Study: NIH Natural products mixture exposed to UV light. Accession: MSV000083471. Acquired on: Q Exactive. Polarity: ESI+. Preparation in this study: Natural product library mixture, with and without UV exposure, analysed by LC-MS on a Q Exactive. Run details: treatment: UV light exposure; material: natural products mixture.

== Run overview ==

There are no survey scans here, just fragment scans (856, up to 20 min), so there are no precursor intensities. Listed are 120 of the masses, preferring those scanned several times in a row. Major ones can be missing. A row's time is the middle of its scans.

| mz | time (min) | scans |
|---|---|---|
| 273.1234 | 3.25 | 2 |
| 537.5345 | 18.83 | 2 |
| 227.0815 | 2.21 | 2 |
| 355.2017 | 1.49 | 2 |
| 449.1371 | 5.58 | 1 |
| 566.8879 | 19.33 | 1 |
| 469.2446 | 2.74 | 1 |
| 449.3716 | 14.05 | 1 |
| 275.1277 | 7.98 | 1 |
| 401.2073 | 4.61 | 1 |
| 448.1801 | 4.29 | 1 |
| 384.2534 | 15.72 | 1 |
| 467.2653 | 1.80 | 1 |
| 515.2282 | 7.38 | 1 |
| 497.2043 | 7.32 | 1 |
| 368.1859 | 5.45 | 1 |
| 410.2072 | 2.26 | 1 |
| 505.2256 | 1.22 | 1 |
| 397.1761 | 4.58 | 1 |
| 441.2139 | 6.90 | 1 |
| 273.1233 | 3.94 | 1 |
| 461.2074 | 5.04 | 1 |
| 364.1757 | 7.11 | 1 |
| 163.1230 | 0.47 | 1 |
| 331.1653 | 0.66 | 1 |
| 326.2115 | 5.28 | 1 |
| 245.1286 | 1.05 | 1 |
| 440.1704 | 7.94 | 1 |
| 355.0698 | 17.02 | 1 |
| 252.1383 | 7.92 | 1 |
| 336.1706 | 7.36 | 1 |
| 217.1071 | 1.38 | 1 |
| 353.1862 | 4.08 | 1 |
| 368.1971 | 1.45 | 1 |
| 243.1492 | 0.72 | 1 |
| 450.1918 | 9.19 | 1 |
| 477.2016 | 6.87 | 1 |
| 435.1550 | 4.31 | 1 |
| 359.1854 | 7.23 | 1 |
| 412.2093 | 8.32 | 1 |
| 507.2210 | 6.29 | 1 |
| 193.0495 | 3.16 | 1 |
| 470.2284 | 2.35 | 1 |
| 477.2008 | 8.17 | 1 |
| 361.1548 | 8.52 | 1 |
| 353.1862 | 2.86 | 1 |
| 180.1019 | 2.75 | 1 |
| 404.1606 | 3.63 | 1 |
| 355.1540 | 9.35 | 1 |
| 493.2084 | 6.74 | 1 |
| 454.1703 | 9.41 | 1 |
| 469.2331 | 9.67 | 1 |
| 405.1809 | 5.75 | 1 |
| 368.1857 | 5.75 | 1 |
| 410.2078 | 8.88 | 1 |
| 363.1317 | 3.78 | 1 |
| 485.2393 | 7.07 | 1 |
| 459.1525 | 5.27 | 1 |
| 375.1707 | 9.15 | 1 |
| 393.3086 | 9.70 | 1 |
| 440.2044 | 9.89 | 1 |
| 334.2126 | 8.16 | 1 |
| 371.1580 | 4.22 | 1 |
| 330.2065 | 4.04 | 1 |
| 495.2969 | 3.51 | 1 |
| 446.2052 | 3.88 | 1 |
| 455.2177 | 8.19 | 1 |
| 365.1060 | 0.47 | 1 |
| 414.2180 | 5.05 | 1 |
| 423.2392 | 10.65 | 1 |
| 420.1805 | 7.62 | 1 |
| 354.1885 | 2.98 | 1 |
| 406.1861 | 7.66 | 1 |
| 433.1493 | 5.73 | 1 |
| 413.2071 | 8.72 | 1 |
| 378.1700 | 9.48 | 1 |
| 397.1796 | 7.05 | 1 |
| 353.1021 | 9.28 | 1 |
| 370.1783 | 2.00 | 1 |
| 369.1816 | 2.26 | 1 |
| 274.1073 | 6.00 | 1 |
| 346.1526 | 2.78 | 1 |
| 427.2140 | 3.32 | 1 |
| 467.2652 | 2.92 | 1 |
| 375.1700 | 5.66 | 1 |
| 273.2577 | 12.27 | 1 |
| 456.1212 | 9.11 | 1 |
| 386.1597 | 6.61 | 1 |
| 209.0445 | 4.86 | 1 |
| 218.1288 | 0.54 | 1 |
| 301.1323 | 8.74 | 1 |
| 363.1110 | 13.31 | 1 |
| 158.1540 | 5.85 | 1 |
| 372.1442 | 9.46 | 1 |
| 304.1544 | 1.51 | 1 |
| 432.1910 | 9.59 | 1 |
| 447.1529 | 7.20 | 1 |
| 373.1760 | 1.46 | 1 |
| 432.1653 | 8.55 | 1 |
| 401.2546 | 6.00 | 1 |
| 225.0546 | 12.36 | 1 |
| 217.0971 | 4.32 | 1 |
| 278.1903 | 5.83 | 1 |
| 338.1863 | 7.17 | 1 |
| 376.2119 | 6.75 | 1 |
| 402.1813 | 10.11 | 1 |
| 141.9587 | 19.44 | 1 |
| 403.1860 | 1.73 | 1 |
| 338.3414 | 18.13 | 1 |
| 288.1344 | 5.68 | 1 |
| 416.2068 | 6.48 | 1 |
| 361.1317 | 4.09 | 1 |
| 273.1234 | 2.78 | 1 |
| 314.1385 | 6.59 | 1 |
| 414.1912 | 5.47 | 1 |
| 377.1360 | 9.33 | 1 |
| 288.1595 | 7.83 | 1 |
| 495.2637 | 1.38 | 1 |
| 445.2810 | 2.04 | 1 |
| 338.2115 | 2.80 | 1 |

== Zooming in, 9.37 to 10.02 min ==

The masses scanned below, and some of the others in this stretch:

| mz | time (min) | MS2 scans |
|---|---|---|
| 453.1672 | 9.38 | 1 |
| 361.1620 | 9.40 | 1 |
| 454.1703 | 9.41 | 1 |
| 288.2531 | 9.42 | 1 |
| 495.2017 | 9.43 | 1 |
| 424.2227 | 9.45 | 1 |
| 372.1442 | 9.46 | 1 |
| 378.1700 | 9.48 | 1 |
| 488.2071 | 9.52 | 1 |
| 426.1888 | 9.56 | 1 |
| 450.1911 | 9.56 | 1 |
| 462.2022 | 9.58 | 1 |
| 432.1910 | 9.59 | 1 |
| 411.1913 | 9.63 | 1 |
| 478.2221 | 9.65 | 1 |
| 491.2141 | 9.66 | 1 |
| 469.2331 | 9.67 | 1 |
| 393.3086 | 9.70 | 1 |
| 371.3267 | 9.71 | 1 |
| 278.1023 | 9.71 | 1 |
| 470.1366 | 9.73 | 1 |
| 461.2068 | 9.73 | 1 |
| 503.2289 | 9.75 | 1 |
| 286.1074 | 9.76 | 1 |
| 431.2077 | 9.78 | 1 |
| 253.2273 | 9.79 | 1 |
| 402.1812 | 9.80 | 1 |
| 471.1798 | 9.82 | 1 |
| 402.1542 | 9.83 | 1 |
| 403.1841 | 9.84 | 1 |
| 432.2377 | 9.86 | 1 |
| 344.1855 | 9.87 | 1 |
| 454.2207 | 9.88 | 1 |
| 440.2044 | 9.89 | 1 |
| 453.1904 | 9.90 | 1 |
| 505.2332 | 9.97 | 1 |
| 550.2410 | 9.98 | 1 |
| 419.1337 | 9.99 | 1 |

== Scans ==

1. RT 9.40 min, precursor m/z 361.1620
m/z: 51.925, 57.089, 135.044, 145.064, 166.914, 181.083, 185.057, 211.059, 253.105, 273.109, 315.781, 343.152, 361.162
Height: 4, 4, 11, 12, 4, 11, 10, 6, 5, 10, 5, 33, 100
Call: Ion formula probably C18H26NaO6+. (p = 0.84).
Annotated peaks: 361.162: C18H26NaO6+ precursor | 343.152: C18H24NaO5+ | 273.109: C14H18NaO4+ | 253.105: C11H18NaO5+ | 211.059: C10H11O5+ | 185.057: C10H10NaO2+ | 181.083: C8H14NaO3+ | 145.064: C10H9O+ | 135.044: C8H7O2+

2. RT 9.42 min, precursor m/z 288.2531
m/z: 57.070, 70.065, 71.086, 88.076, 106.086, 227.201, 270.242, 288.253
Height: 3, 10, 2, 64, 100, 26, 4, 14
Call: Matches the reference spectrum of Lauryl diethanolamide. Formula C16H33NO3, ion [M+H]+, structure CCCCCCCCCCCC(=O)N(CCO)CCO. The spectrum does not place double bonds or branches.
Annotated peaks: 288.253: C16H34NO3+ precursor | 270.242: C16H32NO2+ | 227.201: C14H27O2+ | 106.086: C4H12NO2+ | 88.076: C4H10NO+ | 71.086: C5H11+ | 70.065: C4H8N+ | 57.070: C4H9+

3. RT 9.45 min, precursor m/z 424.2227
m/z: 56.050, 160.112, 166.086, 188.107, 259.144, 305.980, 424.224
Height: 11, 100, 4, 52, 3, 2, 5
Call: Likely formula C24H29N3O4 ([M+H]+, ion C24H30N3O4+). (p = 0.98).
Annotated peaks: 424.224: C24H30N3O4+ precursor | 188.107: C12H14NO+ | 166.086: C9H12NO2+ | 160.112: C11H14N+ | 56.050: C3H6N+
Structure candidates for C24H29N3O4 [M+H]+, most likely first: CC(NC(=O)C1(c2ccccc2)CCNCC1)C(=O)NC(Cc1ccccc1)C(=O)O (in silico), p=0.19 | other, p=0.81

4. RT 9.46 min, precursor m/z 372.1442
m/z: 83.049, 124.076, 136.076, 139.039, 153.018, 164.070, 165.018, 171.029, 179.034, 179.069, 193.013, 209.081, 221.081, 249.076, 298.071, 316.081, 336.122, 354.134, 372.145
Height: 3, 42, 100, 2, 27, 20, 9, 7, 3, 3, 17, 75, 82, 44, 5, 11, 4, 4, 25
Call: [M+H]+ of C20H21NO6; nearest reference COc1cccc(NC(=O)COc2cc(O)c3c(c2)OC(C)(C)CC3=O)c1, or a close isomer. Could also be COc1ccc(NC(=O)COc2cc(O)c3c(c2)OC(C)(C)CC3=O)cc1.
Annotated peaks: 372.145: C20H22NO6+ precursor | 316.081: C16H14NO6+ | 298.071: C16H12NO5+ | 249.076: C13H13O5+ | 221.081: C12H13O4+ | 209.081: C11H13O4+ | 193.013: C9H5O5+ | 179.069: C10H11O3+ | 179.034: C9H7O4+ | 171.029: C7H7O5+ | 165.018: C8H5O4+ | 164.070: C9H10NO2+ | 153.018: C7H5O4+ | 136.076: C8H10NO+ | 124.076: C7H10NO+

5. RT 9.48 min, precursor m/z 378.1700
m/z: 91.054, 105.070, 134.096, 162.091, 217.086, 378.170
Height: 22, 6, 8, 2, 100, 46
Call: Ion formula probably C23H24NO4+. (p = 0.86).
Annotated peaks: 378.170: C23H24NO4+ precursor | 217.086: C13H13O3+ | 134.096: C9H12N+ | 105.070: C8H9+ | 91.054: C7H7+

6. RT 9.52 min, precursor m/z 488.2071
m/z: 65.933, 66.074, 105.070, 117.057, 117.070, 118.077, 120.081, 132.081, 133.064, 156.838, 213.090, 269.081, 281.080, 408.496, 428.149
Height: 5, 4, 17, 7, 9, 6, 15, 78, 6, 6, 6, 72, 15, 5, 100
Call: Ion formula probably C29H30NO6+. (p = 0.56).
Annotated peaks: 428.149: C26H22NO5+ | 281.080: C17H13O4+ | 269.081: C16H13O4+ | 213.090: C14H13O2+ | 133.064: C9H9O+ | 132.081: C9H10N+ | 120.081: C8H10N+ | 117.070: C9H9+ | 105.070: C8H9+

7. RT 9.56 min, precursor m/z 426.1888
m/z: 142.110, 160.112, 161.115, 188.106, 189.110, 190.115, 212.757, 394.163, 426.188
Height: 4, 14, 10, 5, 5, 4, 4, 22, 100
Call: Ion formula probably C22H29NNaO6+. (p = 0.50).
Annotated peaks: 426.188: C22H29NNaO6+ precursor | 394.163: C21H25NNaO5+ | 188.106: C12H14NO+ | 160.112: C11H14N+

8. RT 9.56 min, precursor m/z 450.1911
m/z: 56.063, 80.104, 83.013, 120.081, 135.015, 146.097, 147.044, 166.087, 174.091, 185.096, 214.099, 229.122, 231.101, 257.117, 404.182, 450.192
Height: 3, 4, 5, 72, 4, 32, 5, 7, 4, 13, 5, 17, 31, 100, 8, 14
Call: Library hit: c1ccccc1CC(NC(=O)C(C)Oc1ccc2c3c(c(=O)oc2c1C)CCCC3)C(=O)O; C26H27NO6; [M+H]+.
Annotated peaks: 450.192: C26H28NO6+ precursor | 257.117: C16H17O3+ | 231.101: C14H15O3+ | 229.122: C15H17O2+ | 185.096: C13H13O+ | 174.091: C11H12NO+ | 166.087: C9H12NO2+ | 146.097: C10H12N+ | 120.081: C8H10N+ phenylalanine immonium | 83.013: C4H3O2+

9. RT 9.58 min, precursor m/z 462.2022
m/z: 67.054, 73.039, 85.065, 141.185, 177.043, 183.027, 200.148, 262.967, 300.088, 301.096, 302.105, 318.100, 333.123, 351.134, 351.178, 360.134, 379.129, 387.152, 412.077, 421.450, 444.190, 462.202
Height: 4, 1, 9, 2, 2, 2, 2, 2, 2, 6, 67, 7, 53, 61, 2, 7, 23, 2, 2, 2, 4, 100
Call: Ion formula C26H28N3O5+; adduct and structure open. (p = 1.00).
Annotated peaks: 462.202: C26H28N3O5+ precursor | 379.129: C21H19N2O5+ | 360.134: C21H18N3O3+ | 351.134: C20H19N2O4+ | 333.123: C20H17N2O3+ | 318.100: C19H14N2O3+• | 302.105: C19H14N2O2+• | 301.096: C19H13N2O2+ | 85.065: C5H9O+ | 67.054: C5H7+

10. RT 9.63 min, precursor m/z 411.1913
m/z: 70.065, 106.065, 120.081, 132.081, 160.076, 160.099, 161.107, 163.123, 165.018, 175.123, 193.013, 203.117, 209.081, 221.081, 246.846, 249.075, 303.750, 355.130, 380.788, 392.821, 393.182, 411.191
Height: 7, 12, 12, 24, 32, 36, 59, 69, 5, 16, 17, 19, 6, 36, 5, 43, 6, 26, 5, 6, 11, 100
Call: [M+H]+ of C23H26N2O5; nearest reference C1CN(C(=O)COc2cc(O)c3c(c2)OC(C)(C)CC3=O)CCN1c1ccccc1, or a close isomer.
Annotated peaks: 411.191: C23H27N2O5+ precursor | 355.130: C19H19N2O5+ | 249.075: C13H13O5+ | 221.081: C12H13O4+ | 209.081: C11H13O4+ | 203.117: C12H15N2O+ | 193.013: C9H5O5+ | 175.123: C11H15N2+ | 165.018: C8H5O4+ | 163.123: C10H15N2+ | 161.107: C10H13N2+ | 160.099: C10H12N2+• | 160.076: C10H10NO+ | 132.081: C9H10N+ | 120.081: C8H10N+ | 106.065: C7H8N+

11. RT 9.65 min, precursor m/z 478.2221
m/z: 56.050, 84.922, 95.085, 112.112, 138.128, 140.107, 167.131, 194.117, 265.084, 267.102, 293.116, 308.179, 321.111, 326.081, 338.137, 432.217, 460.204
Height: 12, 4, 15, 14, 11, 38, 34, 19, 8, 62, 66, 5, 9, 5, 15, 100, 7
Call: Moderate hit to 4-[[[(2S)-2-(6-ethyl-2-oxo-4-phenylchromen-7-yl)oxypropanoyl]amino]methyl]cyclohexane-1-carboxylic acid, c1c(CC)c(OC(C)C(=O)NCC2CCC(C(=O)O)CC2)cc2oc(=O)cc(-c3ccccc3)c12; C28H31NO6 as [M+H]+. The formula is firmer than the structure.
Annotated peaks: 432.217: C27H30NO4+ | 321.111: C20H17O4+ | 293.116: C19H17O3+ | 267.102: C17H15O3+ | 194.117: C11H16NO2+ | 140.107: C8H14NO+ | 138.128: C9H16N+ | 112.112: C7H14N+ | 95.085: C7H11+

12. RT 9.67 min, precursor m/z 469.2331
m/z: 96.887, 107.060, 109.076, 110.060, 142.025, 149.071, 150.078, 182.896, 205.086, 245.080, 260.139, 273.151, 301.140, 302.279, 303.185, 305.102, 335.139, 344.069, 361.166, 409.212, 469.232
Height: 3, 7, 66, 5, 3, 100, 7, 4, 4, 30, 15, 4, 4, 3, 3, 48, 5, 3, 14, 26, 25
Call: Precursor loses C2H4O2 to 409.212. Ranked ion formulas (unconfirmed): C26H33N2O6+ 0.60. If right, neutral C26H32N2O6, [M+H]+. Assuming C26H33N2O6+: peaks explained: 409.212 C24H29N2O4+, 335.139 C20H19N2O3+, 305.102 C16H17O6+, 301.140 C13H21N2O6+, 245.080 C14H13O4+, 205.086 C12H13O3+, 149.071 C8H9N2O+, 110.060 C6H8NO+, 109.076 C6H9N2+, 107.060 C6H7N2+. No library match.

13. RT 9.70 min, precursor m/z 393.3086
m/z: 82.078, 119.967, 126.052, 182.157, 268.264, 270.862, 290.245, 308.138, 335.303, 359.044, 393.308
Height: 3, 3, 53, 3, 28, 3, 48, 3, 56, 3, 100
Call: Likely Myristamidopropyl betaine, CCCCCCCCCCCCCC(=O)NCCC[N+](C)(C)CC(=O)[O-] or a close isomer (C21H42N2O3, [M+Na]+). (p = 0.74).
Annotated peaks: 393.308: C21H42N2NaO3+ precursor | 335.303: C19H40N2NaO+ | 290.245: C17H33NNaO+ | 268.264: C17H34NO+ | 126.052: C4H9NNaO2+

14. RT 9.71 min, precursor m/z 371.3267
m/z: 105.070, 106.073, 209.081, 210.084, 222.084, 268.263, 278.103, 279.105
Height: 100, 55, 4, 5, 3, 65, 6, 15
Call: Comes out with scan 13, and the two masses fit one molecule, C21H42N2O3, as [M+Na]+ there and [M+H]+ here. That would make the ion C21H43N2O3+.
Annotated peaks: 268.263: C17H34NO+ | 105.070: C8H9+

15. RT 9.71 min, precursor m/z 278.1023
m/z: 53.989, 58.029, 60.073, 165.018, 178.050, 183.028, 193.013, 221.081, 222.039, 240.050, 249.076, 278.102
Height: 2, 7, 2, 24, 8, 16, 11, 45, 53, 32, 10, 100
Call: Likely formula C14H15NO5 ([M+H]+, ion C14H16NO5+). (p = 0.73).
Annotated peaks: 278.102: C14H16NO5+ precursor | 249.076: C13H13O5+ | 222.039: C10H8NO5+ | 221.081: C12H13O4+ | 193.013: C9H5O5+ | 183.028: C8H7O5+ | 178.050: C9H8NO3+ | 165.018: C8H5O4+ | 58.029: C2H4NO+
Structure candidates for C14H15NO5 [M+H]+, most likely first: C=NC(=O)COc1cc(O)c2c(c1)OC(C)(C)CC2=O (in silico), p=0.14 | other, p=0.86

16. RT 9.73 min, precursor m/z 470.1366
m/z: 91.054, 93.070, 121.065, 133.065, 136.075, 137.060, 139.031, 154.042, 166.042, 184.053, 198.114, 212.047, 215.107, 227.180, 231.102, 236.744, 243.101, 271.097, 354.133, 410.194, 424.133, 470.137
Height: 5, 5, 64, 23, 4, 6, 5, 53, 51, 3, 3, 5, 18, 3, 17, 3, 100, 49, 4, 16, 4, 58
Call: [M+H]+ of C25H24ClNO6; best candidate, uncertain: Cc1cc(OCC(=O)NC(Cc2ccc(Cl)cc2)C(=O)O)c2c3c(c(=O)oc2c1)CCCC3. (p = 0.51).
Annotated peaks: 470.137: C25H25ClNO6+ precursor | 354.133: C20H20NO5+ | 271.097: C16H15O4+ | 243.101: C15H15O3+ | 231.102: C14H15O3+ | 215.107: C14H15O2+ | 212.047: C10H11ClNO2+ | 166.042: C9H9ClN+ | 154.042: C8H9ClN+ | 139.031: C8H8Cl+ | 137.060: C8H9O2+ | 133.065: C9H9O+ | 121.065: C8H9O+ | 93.070: C7H9+ | 91.054: C7H7+
Structure candidates for C25H24ClNO6 [M+H]+, most likely first: Cc1cc(OCC(=O)NC(Cc2ccc(Cl)cc2)C(=O)O)c2c3c(c(=O)oc2c1)CCCC3, p=0.51 | other, p=0.49

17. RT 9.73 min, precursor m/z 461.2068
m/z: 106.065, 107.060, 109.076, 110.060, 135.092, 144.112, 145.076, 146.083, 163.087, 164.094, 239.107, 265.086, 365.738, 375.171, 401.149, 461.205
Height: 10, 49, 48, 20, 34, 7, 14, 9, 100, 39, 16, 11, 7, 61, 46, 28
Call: Ranked ion formulas (unconfirmed): C27H29N2O5+ 0.75; C19H33N4O7S+ 0.14. If right, neutral C27H28N2O5, [M+H]+. Assuming C27H29N2O5+: peaks explained: 401.149 C24H21N2O4+, 375.171 C23H23N2O3+, 265.086 C17H13O3+, 239.107 C16H15O2+, 163.087 C9H11N2O+, 145.076 C9H9N2+, 135.092 C8H11N2+, 110.060 C6H8NO+, 109.076 C6H9N2+, 107.060 C6H7N2+, 106.065 C7H8N+. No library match.

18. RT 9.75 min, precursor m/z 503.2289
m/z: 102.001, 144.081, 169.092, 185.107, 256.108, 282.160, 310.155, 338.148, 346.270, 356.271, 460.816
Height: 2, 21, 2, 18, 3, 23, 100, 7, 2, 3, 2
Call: Likely CC(C)C(C(=O)NC(Cc1ccccc1)C(=O)O)N1C(=O)N2CCc3c([nH]c4ccccc34)C2(C)C1=O or a close isomer (C28H30N4O5, [M+H]+). (p = 0.80).
Annotated peaks: 310.155: C18H20N3O2+ | 282.160: C17H20N3O+ | 185.107: C12H13N2+ | 144.081: C10H10N+
Structure candidates for C28H30N4O5 [M+H]+, most likely first: CC(C)C(C(=O)NC(Cc1ccccc1)C(=O)O)N1C(=O)N2CCc3c([nH]c4ccccc34)C2(C)C1=O, p=0.43 | other, p=0.57

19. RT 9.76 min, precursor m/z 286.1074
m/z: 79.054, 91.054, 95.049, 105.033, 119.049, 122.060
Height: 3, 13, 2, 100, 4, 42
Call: N-Benzoyl-(2R,3S)-3-phenylisoserine, C16H15NO4, [M+H]+, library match (level 2). SMILES O=C(NC(c1ccccc1)C(O)C(=O)O)c1ccccc1.
Annotated peaks: 122.060: C7H8NO+ | 119.049: C8H7O+ | 105.033: C7H5O+ benzoyl | 95.049: C6H7O+ | 91.054: C7H7+ benzyl/tropylium | 79.054: C6H7+

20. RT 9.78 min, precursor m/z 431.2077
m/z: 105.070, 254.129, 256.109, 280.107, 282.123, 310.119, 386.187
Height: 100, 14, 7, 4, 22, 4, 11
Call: C25H26N4O3, [M+H]+: Cc1ccc(CNC(=O)C(C)N2C(=O)N3CCc4c([nH]c5ccccc45)C3(C)C2=O)cc1 or an isomer (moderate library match).
Annotated peaks: 386.187: C24H24N3O2+ | 282.123: C16H16N3O2+ | 280.107: C16H14N3O2+ | 256.109: C14H14N3O2+ | 254.129: C15H16N3O+ | 105.070: C8H9+

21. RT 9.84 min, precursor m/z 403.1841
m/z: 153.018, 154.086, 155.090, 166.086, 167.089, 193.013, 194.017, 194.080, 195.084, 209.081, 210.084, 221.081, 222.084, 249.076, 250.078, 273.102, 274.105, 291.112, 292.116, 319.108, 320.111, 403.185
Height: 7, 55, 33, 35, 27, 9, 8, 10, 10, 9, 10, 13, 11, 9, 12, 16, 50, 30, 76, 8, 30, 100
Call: Ion formula probably C24H24N3O3+. The selected precursor is its M+1 isotope peak.

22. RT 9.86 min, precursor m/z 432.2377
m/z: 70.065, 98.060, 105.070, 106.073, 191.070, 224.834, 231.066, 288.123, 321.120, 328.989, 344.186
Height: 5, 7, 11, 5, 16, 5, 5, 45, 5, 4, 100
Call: Ion formula probably C24H34NO6+. (p = 0.50).
Annotated peaks: 344.186: C20H26NO4+ | 288.123: C16H18NO4+ | 231.066: C13H11O4+ | 191.070: C11H11O3+ | 105.070: C8H9+ | 98.060: C5H8NO+ | 70.065: C4H8N+

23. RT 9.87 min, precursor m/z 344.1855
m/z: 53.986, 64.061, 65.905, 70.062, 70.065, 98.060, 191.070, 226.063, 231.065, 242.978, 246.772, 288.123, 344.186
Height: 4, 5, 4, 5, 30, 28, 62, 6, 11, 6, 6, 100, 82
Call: Ion formula C20H26NO4+; adduct and structure open. (p = 0.99).
Annotated peaks: 344.186: C20H26NO4+ precursor | 288.123: C16H18NO4+ | 231.065: C13H11O4+ | 191.070: C11H11O3+ | 98.060: C5H8NO+ | 70.065: C4H8N+

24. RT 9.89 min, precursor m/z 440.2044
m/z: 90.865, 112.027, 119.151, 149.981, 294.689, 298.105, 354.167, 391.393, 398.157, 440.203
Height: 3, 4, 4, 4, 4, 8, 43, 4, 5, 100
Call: Ion formula probably C23H31NNaO6+. (p = 0.72).
Annotated peaks: 440.203: C23H31NNaO6+ precursor | 398.157: C20H25NNaO6+ | 354.167: C19H25NNaO4+ | 298.105: C15H17NNaO4+

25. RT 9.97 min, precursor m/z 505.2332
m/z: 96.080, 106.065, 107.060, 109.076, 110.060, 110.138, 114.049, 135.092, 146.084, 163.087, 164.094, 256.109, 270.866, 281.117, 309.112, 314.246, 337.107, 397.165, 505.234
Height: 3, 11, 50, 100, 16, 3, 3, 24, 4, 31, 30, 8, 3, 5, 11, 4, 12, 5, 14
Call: Ranked ion formulas (unconfirmed): C29H33N2O6+ 0.81. If right, neutral C29H32N2O6, [M+H]+. Assuming C29H33N2O6+: assigned ions: 397.165 C23H25O6+, 337.107 C20H17O5+, 309.112 C19H17O4+, 281.117 C18H17O3+, 163.087 C9H11N2O+, 135.092 C8H11N2+, 110.060 C6H8NO+, 109.076 C6H9N2+, 107.060 C6H7N2+, 106.065 C7H8N+. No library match.

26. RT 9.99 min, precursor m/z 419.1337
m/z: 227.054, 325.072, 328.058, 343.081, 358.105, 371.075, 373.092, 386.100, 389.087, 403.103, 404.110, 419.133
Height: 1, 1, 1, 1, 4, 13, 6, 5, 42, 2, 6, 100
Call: [M+H]+ of C21H22O9; a weak lead is 7-Hydroxy-3,3',4',5,6,8-hexamethoxyflavone, COc1ccc(-c2oc3c(OC)c(O)c(OC)c(OC)c3c(=O)c2OC)cc1OC or something close to it. (p = 0.52). Class: Flavonoids.
Annotated peaks: 419.133: C21H23O9+ precursor | 404.110: C20H20O9+• | 403.103: C20H19O9+ | 389.087: C19H17O9+ | 386.100: C20H18O8+• | 373.092: C19H17O8+ | 371.075: C19H15O8+

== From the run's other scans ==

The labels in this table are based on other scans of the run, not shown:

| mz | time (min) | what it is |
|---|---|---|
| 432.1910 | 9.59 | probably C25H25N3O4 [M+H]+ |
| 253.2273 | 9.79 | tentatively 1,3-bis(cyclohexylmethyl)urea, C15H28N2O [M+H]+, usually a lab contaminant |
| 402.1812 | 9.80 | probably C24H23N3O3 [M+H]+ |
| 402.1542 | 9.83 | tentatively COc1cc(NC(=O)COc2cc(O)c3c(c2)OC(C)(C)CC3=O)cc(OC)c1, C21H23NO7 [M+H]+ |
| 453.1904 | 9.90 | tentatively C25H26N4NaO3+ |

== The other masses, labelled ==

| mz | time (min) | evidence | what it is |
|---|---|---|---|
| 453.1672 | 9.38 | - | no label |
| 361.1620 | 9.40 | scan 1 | tentatively C18H26NaO6+ |
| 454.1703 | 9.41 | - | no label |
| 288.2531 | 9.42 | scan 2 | putatively Lauryl diethanolamide or an isomer, C16H33NO3 [M+H]+, usually a lab contaminant |
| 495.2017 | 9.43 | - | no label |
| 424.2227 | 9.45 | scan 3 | probably C24H29N3O4 [M+H]+ |
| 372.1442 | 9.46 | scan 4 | tentatively COc1cccc(NC(=O)COc2cc(O)c3c(c2)OC(C)(C)CC3=O)c1 or an isomer, C20H21NO6 [M+H]+ |
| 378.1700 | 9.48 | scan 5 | tentatively C23H24NO4+ |
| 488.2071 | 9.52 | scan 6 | tentatively C29H30NO6+ |
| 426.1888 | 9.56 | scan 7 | tentatively C22H29NNaO6+ |
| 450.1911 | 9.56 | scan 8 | putatively Cc1c(OC(C)C(=O)NC(Cc2ccccc2)C(=O)O)ccc2c3c(c(=O)oc12)CCCC3, C26H27NO6 [M+H]+ |
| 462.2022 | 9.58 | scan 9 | C26H28N3O5+ |
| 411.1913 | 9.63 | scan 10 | tentatively CC1(C)CC(=O)c2c(O)cc(OCC(=O)N3CCN(c4ccccc4)CC3)cc2O1 or an isomer, C23H26N2O5 [M+H]+ |
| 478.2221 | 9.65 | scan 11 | tentatively 4-[[[(2S)-2-(6-ethyl-2-oxo-4-phenylchromen-7-yl)oxypropanoyl]amino]methyl]cyclohexane-1-carboxylic acid or an isomer, C28H31NO6 [M+H]+ |
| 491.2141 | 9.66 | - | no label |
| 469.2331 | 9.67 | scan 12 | no label |
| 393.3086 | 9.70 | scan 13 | likely Myristamidopropyl betaine or an isomer, C21H42N2O3 [M+Na]+, usually a lab contaminant |
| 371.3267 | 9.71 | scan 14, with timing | probably [M+H]+ of the molecule that gives 393.3086 (likely Myristamidopropyl betaine or an isomer), usually a lab contaminant |
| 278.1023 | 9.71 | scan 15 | probably C14H15NO5 [M+H]+ |
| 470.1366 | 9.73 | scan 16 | tentatively Cc1cc(OCC(=O)NC(Cc2ccc(Cl)cc2)C(=O)O)c2c3c(c(=O)oc2c1)CCCC3, C25H24ClNO6 [M+H]+ |
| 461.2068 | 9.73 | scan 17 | no label |
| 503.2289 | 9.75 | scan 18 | likely CC(C)C(C(=O)NC(Cc1ccccc1)C(=O)O)N1C(=O)N2CCc3c([nH]c4ccccc34)C2(C)C1=O or an isomer, C28H30N4O5 [M+H]+ |
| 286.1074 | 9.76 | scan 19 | putatively N-Benzoyl-(2R,3S)-3-phenylisoserine, C16H15NO4 [M+H]+ |
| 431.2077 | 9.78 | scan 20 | tentatively Cc1ccc(CNC(=O)C(C)N2C(=O)N3CCc4c([nH]c5ccccc45)C3(C)C2=O)cc1 or an isomer, C25H26N4O3 [M+H]+ |
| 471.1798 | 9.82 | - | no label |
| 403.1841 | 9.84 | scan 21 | perhaps an isotope peak of C24H24N3O3+ |
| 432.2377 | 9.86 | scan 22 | tentatively C24H34NO6+ |
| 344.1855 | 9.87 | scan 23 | C20H26NO4+ |
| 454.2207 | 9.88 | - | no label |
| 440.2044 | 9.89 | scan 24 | tentatively C23H31NNaO6+ |
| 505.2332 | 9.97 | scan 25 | no label |
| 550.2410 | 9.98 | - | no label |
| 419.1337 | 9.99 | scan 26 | tentatively 7-Hydroxy-3,3',4',5,6,8-hexamethoxyflavone or an isomer, C21H22O9 [M+H]+ |

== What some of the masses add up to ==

- At 9.70 min, 2 masses probably come from one molecule, likely Myristamidopropyl betaine or an isomer (C21H42N2O3), usually a lab contaminant: 393.3086 [M+Na]+ and 371.3267 [M+H]+.